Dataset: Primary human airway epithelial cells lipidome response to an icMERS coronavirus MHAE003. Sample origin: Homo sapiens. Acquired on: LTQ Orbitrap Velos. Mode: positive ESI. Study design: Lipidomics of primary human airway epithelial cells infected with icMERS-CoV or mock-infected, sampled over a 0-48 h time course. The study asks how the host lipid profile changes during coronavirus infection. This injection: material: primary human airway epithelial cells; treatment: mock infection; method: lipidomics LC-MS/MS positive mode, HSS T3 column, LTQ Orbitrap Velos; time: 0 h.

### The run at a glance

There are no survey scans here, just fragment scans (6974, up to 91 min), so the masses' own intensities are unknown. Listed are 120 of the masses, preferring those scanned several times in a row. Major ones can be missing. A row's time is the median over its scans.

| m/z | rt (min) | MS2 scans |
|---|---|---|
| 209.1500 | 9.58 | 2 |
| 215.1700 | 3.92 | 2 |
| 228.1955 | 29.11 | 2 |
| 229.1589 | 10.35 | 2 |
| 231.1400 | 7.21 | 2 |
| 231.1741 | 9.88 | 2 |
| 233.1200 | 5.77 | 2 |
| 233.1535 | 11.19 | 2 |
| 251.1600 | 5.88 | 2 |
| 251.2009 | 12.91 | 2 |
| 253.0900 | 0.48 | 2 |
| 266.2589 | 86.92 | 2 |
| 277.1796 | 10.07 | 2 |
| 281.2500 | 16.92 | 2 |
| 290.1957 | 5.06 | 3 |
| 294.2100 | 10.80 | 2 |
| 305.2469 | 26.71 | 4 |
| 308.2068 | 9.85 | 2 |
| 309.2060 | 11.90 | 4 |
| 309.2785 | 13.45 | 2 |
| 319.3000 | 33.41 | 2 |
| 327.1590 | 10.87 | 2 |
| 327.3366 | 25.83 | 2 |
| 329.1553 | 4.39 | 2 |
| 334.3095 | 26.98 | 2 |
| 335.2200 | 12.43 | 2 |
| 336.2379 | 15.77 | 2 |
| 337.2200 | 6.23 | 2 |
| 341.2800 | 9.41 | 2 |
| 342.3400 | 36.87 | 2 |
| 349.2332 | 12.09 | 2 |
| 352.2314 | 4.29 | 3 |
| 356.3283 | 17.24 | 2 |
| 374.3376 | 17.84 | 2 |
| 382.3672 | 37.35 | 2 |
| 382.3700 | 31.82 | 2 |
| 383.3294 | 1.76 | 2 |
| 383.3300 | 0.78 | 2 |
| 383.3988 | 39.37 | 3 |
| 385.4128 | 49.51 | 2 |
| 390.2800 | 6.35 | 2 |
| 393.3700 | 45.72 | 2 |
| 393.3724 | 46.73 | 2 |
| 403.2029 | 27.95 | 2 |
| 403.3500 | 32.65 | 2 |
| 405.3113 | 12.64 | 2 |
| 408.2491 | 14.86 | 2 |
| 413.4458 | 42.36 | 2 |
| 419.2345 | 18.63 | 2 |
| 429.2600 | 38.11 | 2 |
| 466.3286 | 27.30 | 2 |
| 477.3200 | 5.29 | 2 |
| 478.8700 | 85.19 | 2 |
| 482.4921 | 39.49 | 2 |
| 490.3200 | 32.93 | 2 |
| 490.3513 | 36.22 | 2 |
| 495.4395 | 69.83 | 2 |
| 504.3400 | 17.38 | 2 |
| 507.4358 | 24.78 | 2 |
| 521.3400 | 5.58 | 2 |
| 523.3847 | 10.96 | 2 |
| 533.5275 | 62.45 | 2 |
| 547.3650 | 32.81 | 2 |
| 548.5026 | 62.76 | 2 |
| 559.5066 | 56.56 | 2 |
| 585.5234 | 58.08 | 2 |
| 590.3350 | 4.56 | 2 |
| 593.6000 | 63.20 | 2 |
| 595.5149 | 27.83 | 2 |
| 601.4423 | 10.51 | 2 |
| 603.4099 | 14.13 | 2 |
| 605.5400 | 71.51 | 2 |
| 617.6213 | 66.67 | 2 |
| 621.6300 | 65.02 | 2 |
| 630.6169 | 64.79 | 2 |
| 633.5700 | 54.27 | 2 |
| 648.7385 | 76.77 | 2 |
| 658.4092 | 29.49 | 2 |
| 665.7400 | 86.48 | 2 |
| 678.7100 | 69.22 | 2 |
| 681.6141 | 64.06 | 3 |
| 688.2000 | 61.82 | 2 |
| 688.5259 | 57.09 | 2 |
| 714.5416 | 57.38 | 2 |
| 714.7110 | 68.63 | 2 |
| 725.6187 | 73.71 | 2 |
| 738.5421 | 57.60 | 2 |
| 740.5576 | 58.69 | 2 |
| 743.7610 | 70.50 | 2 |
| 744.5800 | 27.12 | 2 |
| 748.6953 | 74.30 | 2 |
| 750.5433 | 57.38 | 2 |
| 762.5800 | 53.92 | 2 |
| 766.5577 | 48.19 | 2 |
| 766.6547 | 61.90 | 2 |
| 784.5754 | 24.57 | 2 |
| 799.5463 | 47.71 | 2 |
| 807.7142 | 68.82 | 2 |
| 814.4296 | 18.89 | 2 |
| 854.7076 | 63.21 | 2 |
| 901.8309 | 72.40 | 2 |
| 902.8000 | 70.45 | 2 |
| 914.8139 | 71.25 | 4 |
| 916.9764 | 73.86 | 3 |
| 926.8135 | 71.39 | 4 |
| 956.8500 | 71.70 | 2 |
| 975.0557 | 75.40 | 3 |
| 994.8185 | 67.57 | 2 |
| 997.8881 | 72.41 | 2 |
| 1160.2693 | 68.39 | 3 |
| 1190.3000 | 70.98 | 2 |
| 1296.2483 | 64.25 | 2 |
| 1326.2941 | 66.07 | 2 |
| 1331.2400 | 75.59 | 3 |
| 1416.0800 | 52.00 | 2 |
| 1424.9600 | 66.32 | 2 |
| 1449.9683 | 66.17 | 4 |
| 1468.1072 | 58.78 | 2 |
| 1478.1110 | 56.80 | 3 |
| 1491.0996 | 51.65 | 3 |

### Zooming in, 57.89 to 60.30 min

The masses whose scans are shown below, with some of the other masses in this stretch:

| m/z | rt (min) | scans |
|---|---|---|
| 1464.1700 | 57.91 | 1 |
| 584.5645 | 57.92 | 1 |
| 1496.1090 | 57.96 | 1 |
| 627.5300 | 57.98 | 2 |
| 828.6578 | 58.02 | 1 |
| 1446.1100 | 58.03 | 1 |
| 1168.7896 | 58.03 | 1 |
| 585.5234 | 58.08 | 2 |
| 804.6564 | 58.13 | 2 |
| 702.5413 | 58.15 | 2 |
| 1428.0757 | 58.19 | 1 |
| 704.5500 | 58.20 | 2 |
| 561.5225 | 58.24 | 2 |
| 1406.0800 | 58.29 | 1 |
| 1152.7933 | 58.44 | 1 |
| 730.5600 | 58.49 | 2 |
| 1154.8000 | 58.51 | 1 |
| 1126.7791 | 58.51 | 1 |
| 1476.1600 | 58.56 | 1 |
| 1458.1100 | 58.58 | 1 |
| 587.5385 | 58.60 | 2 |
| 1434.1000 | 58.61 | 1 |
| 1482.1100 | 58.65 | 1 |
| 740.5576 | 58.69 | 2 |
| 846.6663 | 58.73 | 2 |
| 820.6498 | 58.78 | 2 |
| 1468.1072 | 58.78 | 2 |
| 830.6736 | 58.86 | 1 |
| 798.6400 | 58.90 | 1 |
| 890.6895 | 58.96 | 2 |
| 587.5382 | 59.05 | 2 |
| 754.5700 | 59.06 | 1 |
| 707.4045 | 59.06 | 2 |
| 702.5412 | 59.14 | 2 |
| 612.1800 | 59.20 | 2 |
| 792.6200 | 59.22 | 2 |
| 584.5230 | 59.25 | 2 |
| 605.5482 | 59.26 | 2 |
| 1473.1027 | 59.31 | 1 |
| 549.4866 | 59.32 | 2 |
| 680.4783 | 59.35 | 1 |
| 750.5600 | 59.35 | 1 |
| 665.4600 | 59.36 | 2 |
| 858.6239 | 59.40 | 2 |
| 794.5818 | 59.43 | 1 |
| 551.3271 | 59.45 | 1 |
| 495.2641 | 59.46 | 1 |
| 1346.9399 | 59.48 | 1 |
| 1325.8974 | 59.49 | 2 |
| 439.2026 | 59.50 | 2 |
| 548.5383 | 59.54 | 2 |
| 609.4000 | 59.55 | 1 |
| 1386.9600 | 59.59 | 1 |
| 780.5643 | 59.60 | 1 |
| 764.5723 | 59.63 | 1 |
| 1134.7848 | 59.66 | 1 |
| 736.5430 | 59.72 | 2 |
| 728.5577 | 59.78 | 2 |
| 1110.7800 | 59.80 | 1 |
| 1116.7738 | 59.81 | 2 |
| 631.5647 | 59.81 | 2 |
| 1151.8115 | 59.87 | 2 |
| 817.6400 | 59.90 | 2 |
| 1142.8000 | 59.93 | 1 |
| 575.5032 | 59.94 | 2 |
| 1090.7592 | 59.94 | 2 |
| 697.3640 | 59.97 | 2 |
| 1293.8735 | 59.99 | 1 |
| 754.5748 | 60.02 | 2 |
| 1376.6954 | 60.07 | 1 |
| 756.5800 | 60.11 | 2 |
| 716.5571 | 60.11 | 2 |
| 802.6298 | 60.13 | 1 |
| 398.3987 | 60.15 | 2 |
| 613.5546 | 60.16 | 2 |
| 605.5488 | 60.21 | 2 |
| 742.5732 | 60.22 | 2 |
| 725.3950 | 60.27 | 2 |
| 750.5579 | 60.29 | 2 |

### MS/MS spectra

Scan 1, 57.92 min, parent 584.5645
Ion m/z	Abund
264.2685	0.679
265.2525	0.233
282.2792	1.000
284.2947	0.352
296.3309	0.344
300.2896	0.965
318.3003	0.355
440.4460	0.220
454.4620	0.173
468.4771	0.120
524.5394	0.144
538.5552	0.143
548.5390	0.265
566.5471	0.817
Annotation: Unknown.

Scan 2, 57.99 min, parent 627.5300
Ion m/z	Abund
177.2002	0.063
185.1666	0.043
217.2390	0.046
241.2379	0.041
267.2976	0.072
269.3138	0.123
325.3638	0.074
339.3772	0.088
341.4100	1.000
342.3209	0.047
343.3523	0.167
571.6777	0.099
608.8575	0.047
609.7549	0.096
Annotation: Best ion formula, uncertain: C41H71O4+. A better scan would help confirm this. Much of the strong signal is not assigned to this ion.

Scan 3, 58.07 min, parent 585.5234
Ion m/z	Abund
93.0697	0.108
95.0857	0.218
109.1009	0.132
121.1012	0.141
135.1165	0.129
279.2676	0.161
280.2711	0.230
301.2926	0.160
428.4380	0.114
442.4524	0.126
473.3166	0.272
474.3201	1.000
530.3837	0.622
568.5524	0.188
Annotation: Small ions: 135.1165 C10H15+, 121.1012 C9H13+, 109.1009 C8H13+, 95.0857 C7H11+, 93.0697 C7H9+.

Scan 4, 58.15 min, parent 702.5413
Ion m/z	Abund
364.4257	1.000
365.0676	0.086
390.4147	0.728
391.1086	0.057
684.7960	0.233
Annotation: Best ion formula, uncertain: C39H77NO7P+. Much of the strong signal is not assigned to this ion.

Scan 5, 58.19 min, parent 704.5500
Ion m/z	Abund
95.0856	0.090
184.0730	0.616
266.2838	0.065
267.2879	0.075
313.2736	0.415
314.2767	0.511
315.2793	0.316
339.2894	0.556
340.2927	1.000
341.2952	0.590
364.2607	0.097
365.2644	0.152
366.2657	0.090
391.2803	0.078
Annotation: Small ions: 95.0856 C7H11+.

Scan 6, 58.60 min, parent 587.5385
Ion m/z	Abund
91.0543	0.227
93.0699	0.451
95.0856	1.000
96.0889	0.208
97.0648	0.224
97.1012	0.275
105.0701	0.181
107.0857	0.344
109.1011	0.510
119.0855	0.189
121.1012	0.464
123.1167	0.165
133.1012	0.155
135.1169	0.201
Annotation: Best ion formula, uncertain: C39H71O3+. (p = 0.71).
Annotated peaks: 91.0543 C7H7+; 93.0699 C7H9+; 95.0856 C7H11+; 97.0648 C6H9O+; 97.1012 C7H13+; 105.0701 C8H9+; 107.0857 C8H11+; 109.1011 C8H13+; 119.0855 C9H11+; 121.1012 C9H13+; 123.1167 C9H15+; 133.1012 C10H13+; 135.1169 C10H15+

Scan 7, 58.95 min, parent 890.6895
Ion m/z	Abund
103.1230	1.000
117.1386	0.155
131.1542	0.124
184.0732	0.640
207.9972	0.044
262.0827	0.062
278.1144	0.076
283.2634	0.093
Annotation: Small ions: 131.1542 C7H19N2+, 117.1386 C6H17N2+, 103.1230 C5H15N2+.

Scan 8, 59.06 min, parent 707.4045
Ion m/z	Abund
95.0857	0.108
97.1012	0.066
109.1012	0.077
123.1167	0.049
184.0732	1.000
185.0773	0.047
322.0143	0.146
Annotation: Small ions: 109.1012 C8H13+, 97.1012 C7H13+, 95.0857 C7H11+.

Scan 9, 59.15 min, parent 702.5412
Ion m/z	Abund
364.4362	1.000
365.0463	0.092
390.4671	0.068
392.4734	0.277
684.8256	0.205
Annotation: Best ion formula, uncertain: C39H77NO7P+. Much of the strong signal is not assigned to this ion.

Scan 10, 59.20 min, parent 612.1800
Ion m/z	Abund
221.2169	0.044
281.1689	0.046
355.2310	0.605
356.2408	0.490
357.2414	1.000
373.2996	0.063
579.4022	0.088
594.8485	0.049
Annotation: Likely siloxane background ion. A better scan would help confirm this. (p = 0.93)

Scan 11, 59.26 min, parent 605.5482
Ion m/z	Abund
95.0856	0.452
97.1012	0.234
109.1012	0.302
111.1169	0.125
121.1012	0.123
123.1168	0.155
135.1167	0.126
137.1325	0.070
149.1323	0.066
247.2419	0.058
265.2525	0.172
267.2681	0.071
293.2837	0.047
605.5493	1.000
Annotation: Likely formula C39H74O5 ([M+H-H2O]+, ion C39H73O4+). (p = 0.95). Likely class: Glycerolipids.
Annotated peaks: 95.0856 C7H11+; 97.1012 C7H13+; 109.1012 C8H13+; 111.1169 C8H15+; 121.1012 C9H13+; 123.1168 C9H15+; 135.1167 C10H15+; 137.1325 C10H17+; 149.1323 C11H17+; 247.2419 C18H31+; 265.2525 C18H33O+; 267.2681 C18H35O+; 293.2837 C20H37O+; 605.5493 C39H73O4+ precursor

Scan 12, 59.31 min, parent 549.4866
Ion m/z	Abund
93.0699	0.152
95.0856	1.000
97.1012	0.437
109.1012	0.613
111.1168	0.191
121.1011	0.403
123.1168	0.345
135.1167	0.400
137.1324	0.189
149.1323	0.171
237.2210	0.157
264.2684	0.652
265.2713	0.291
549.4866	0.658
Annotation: Likely formula C35H66O5 ([M+H-H2O]+, ion C35H65O4+). A better scan would help confirm this. (p = 0.85).
Annotated peaks: 93.0699 C7H9+; 95.0856 C7H11+; 97.1012 C7H13+; 109.1012 C8H13+; 111.1168 C8H15+; 121.1011 C9H13+; 123.1168 C9H15+; 135.1167 C10H15+; 137.1324 C10H17+; 149.1323 C11H17+; 237.2210 C16H29O+; 549.4866 C35H65O4+ precursor

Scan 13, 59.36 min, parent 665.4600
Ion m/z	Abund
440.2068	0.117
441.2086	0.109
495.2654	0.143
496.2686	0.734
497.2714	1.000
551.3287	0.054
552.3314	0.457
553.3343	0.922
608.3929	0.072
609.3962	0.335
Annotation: Best ion formula, uncertain: C42H64O4P+. What was isolated is the M+2 isotope of that ion.

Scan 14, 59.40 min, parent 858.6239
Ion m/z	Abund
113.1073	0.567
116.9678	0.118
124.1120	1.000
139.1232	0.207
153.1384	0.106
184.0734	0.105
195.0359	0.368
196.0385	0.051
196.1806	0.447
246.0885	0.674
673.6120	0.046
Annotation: Small ions: 153.1384 C9H17N2+, 139.1232 C8H15N2+, 124.1120 C8H14N+, 113.1073 C6H13N2+.

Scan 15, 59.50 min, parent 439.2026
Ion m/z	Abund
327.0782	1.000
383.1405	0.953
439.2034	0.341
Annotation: Likely formula C26H31O4P ([M+H]+, ion C26H32O4P+). (p = 0.78).
Annotated peaks: 327.0782 C18H16O4P+; 383.1405 C22H24O4P+; 439.2034 C26H32O4P+ precursor

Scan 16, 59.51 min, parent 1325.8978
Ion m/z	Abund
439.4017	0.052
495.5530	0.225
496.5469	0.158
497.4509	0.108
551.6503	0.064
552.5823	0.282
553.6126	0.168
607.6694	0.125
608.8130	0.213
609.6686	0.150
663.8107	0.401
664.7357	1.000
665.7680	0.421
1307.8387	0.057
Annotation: Best ion formula, uncertain: C84H127O8P2+. Another ion of the same compound would help confirm this. Much of the strong signal is not assigned to this ion.

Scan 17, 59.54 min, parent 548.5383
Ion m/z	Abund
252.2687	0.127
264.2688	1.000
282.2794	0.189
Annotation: Lipid: Cer 18:1;O2/18:0 (C36H71NO3, [M+H-H2O]+).
Annotated peaks: 252.2687 C17H34N+; 264.2688 C18H34N+; 282.2794 C18H36NO+

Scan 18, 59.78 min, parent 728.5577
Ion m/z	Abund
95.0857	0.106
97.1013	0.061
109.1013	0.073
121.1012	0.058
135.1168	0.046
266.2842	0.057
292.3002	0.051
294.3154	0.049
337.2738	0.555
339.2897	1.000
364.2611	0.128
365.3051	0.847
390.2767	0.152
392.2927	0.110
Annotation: Likely formula C41H78NO7P ([M+H]+, ion C41H79NO7P+). (p = 1.00). Likely class: Glycerophospholipids.
Annotated peaks: 95.0857 C7H11+; 97.1013 C7H13+; 109.1013 C8H13+; 121.1012 C9H13+; 135.1168 C10H15+; 266.2842 C18H36N+; 292.3002 C20H38N+; 294.3154 C20H40N+; 337.2738 C21H37O3+; 339.2897 C21H39O3+; 365.3051 C23H41O3+

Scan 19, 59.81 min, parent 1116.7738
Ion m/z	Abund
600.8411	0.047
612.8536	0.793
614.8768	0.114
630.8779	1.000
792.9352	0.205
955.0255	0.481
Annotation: Best ion formula, uncertain: C60H110NO17+. A better scan would help confirm this. Much of the strong signal is not assigned to this ion.

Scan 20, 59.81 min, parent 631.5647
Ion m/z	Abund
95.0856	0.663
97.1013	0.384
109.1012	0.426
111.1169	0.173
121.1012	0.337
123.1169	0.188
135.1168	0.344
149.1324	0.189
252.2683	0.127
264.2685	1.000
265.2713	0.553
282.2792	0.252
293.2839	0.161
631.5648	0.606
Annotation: Likely inorganic or metal-containing ion. A better scan would help confirm this. (p = 0.78)

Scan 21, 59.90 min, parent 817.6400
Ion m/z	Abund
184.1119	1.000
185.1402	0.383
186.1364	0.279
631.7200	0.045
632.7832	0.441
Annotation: Best ion formula, uncertain: C45H90N2O8P+.
Annotated peaks: 184.1119 C13H14N+

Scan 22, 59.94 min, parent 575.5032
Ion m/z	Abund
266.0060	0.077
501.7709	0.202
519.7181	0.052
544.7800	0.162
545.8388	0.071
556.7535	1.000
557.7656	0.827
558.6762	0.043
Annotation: Likely inorganic or metal-containing ion. (p = 0.80)

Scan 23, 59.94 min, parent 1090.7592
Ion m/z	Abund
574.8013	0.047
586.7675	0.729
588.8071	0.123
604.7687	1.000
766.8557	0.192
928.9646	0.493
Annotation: Ion formula C58H108NO17+; adduct and structure open. A better scan would help confirm this. Much of the strong signal is not assigned to this ion.

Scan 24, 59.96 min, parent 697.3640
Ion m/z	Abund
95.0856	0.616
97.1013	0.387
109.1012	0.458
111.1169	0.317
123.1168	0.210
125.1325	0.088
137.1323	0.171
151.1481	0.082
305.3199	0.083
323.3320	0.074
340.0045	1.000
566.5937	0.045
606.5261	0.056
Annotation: Small ions: 151.1481 C11H19+, 137.1323 C10H17+, 125.1325 C9H17+, 123.1168 C9H15+, 111.1169 C8H15+, 109.1012 C8H13+, 97.1013 C7H13+, 95.0856 C7H11+.

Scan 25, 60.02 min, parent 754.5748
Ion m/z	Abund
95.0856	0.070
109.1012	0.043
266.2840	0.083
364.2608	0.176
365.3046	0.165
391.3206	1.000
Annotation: Ion formula C43H81NO7P+; adduct and structure open. (p = 1.00). Likely class: Glycerophospholipids.
Annotated peaks: 95.0856 C7H11+; 109.1012 C8H13+; 266.2840 C18H36N+; 364.2608 C18H39NO4P+; 365.3046 C23H41O3+; 391.3206 C25H43O3+

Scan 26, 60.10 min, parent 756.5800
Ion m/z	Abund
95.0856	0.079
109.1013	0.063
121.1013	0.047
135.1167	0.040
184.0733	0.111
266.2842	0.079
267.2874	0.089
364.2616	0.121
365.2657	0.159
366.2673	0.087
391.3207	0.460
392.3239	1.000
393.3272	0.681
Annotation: Small ions: 109.1013 C8H13+, 95.0856 C7H11+.

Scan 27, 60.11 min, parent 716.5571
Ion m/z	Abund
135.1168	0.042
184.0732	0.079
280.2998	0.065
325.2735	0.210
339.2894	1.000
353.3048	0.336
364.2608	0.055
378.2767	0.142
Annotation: Likely formula C40H78NO7P ([M+H]+, ion C40H79NO7P+). (p = 1.00). Likely class: Glycerophospholipids.
Annotated peaks: 135.1168 C10H15+; 184.0732 C5H15NO4P+; 280.2998 C19H38N+; 325.2735 C20H37O3+; 339.2894 C21H39O3+; 353.3048 C22H41O3+; 364.2608 C18H39NO4P+

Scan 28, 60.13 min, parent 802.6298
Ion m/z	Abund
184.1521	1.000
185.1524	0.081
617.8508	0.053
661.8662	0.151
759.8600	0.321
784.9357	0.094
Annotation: Best ion formula, uncertain: C45H89NO8P+. Much of the strong signal is not assigned to this ion.

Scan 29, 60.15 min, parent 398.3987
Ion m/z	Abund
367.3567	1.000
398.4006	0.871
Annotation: Best ion formula, uncertain: C25H52NO2+. (p = 0.85).
Annotated peaks: 367.3567 C24H47O2+; 398.4006 C25H52NO2+ precursor

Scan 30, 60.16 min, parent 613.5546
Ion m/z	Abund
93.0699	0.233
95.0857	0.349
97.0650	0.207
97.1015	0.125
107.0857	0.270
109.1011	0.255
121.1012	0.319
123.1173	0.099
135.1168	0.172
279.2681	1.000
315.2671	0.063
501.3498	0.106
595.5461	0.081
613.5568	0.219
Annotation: Formula only (level 4): C41H72O3, [M+H]+.
Annotated peaks: 93.0699 C7H9+; 95.0857 C7H11+; 97.0650 C6H9O+; 97.1015 C7H13+; 107.0857 C8H11+; 109.1011 C8H13+; 121.1012 C9H13+; 123.1173 C9H15+; 135.1168 C10H15+; 279.2681 C19H35O+; 315.2671 C22H35O+; 595.5461 C41H71O2+; 613.5568 C41H73O3+ precursor

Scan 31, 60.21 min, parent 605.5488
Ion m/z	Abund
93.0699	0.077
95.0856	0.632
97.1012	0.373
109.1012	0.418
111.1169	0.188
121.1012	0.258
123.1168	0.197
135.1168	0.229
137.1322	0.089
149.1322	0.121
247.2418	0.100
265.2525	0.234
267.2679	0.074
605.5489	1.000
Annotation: Ion formula C39H73O4+; adduct and structure open. (p = 1.00). Likely class: Glycerolipids.
Annotated peaks: 93.0699 C7H9+; 95.0856 C7H11+; 97.1012 C7H13+; 109.1012 C8H13+; 111.1169 C8H15+; 121.1012 C9H13+; 123.1168 C9H15+; 135.1168 C10H15+; 137.1322 C10H17+; 149.1322 C11H17+; 247.2418 C18H31+; 265.2525 C18H33O+; 267.2679 C18H35O+; 605.5489 C39H73O4+ precursor

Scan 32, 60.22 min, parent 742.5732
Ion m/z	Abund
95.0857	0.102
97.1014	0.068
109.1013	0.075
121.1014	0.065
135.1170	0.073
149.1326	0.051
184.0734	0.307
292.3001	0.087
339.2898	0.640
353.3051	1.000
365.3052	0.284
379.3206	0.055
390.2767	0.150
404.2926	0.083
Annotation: Best ion formula, uncertain: C42H81NO7P+.
Annotated peaks: 95.0857 C7H11+; 97.1014 C7H13+; 109.1013 C8H13+; 121.1014 C9H13+; 135.1170 C10H15+; 149.1326 C11H17+; 184.0734 C5H15NO4P+; 292.3001 C20H38N+; 339.2898 C21H39O3+; 353.3051 C22H41O3+; 365.3052 C23H41O3+; 379.3206 C24H43O3+

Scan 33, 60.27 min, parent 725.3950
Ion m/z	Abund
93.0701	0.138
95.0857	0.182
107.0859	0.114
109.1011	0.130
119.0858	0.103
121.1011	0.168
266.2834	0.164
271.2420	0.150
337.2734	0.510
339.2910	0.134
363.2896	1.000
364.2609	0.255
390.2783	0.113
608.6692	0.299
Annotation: Small ions: 121.1011 C9H13+, 119.0858 C9H11+, 109.1011 C8H13+, 107.0859 C8H11+, 95.0857 C7H11+, 93.0701 C7H9+.

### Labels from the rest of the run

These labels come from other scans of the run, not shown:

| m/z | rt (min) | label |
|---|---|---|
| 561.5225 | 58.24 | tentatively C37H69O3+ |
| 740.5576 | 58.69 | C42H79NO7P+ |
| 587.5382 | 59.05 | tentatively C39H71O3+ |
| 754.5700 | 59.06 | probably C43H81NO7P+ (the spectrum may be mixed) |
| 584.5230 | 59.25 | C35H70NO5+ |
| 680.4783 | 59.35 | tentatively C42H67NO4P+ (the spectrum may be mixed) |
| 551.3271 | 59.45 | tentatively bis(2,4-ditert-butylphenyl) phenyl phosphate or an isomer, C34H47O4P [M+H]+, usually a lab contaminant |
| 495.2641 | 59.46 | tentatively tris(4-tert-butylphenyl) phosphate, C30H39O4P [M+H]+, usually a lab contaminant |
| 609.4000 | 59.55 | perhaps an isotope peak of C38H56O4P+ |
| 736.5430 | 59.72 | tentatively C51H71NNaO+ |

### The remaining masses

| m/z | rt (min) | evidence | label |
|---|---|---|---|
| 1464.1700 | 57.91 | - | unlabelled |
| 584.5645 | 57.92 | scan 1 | unlabelled |
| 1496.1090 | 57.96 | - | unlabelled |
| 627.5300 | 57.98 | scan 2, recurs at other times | tentatively C41H71O4+ (the spectrum may be mixed) (perhaps background, or a peak's tail) |
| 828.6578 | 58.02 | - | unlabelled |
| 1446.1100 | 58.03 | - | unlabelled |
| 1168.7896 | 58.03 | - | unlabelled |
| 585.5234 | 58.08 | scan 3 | unlabelled |
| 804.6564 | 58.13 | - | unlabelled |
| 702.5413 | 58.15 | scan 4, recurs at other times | tentatively C39H77NO7P+ (the spectrum may be mixed) (perhaps background, or a peak's tail) |
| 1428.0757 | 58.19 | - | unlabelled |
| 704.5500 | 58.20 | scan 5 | unlabelled |
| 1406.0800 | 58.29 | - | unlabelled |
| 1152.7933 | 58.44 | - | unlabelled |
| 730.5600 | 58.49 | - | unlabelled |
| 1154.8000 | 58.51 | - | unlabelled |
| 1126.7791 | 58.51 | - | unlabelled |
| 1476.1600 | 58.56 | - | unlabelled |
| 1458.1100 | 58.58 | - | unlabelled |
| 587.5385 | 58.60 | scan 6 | tentatively C39H71O3+ |
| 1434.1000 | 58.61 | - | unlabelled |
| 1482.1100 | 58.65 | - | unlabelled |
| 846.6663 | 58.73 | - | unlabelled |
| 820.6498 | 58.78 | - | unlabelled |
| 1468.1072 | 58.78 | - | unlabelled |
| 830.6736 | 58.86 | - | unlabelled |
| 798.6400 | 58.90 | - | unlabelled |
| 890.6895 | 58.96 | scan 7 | unlabelled |
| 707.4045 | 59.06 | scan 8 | unlabelled |
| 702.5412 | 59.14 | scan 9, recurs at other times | tentatively C39H77NO7P+ (the spectrum may be mixed) (perhaps background, or a peak's tail) |
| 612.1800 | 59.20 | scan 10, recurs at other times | probably a siloxane background ion (perhaps background, or a peak's tail) |
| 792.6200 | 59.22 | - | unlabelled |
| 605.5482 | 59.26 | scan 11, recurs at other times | probably C39H74O5 [M+H-H2O]+ (perhaps background, or a peak's tail) |
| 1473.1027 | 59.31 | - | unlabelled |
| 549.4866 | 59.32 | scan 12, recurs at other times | probably C35H66O5 [M+H-H2O]+ (perhaps background, or a peak's tail) |
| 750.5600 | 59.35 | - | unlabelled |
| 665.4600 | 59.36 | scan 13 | perhaps an isotope peak of C42H64O4P+ |
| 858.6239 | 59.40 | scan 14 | unlabelled |
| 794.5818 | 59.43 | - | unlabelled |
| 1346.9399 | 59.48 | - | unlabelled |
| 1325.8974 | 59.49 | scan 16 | tentatively C84H127O8P2+ (the spectrum may be mixed) |
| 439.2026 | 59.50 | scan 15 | probably C26H31O4P [M+H]+ |
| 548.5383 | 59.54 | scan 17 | Cer 18:1;O2/18:0, C36H71NO3 [M+H-H2O]+ |
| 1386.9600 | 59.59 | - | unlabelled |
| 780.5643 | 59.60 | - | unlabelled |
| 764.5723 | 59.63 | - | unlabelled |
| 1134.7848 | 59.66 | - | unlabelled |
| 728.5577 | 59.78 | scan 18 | probably C41H78NO7P [M+H]+ |
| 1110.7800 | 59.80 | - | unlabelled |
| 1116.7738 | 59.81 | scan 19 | tentatively C60H110NO17+ (the spectrum may be mixed) |
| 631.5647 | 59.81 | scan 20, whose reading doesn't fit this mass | unlabelled |
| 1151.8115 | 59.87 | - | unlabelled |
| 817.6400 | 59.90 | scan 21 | tentatively C45H90N2O8P+ |
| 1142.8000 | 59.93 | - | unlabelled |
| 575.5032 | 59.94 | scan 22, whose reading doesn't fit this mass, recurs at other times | unlabelled (perhaps background, or a peak's tail) |
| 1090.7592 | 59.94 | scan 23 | probably C58H108NO17+ (the spectrum may be mixed) |
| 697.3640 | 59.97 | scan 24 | unlabelled |
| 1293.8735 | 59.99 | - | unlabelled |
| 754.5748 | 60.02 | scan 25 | C43H81NO7P+ |
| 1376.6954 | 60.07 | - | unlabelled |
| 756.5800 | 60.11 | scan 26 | unlabelled |
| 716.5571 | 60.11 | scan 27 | probably C40H78NO7P [M+H]+ |
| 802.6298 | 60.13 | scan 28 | tentatively C45H89NO8P+ (the spectrum may be mixed) |
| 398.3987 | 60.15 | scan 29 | tentatively C25H52NO2+ |
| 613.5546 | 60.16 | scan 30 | probably C41H72O3 [M+H]+ |
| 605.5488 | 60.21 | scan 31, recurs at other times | C39H73O4+ (perhaps background, or a peak's tail) |
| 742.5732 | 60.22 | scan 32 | tentatively C42H81NO7P+ |
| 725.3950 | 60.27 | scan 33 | unlabelled |
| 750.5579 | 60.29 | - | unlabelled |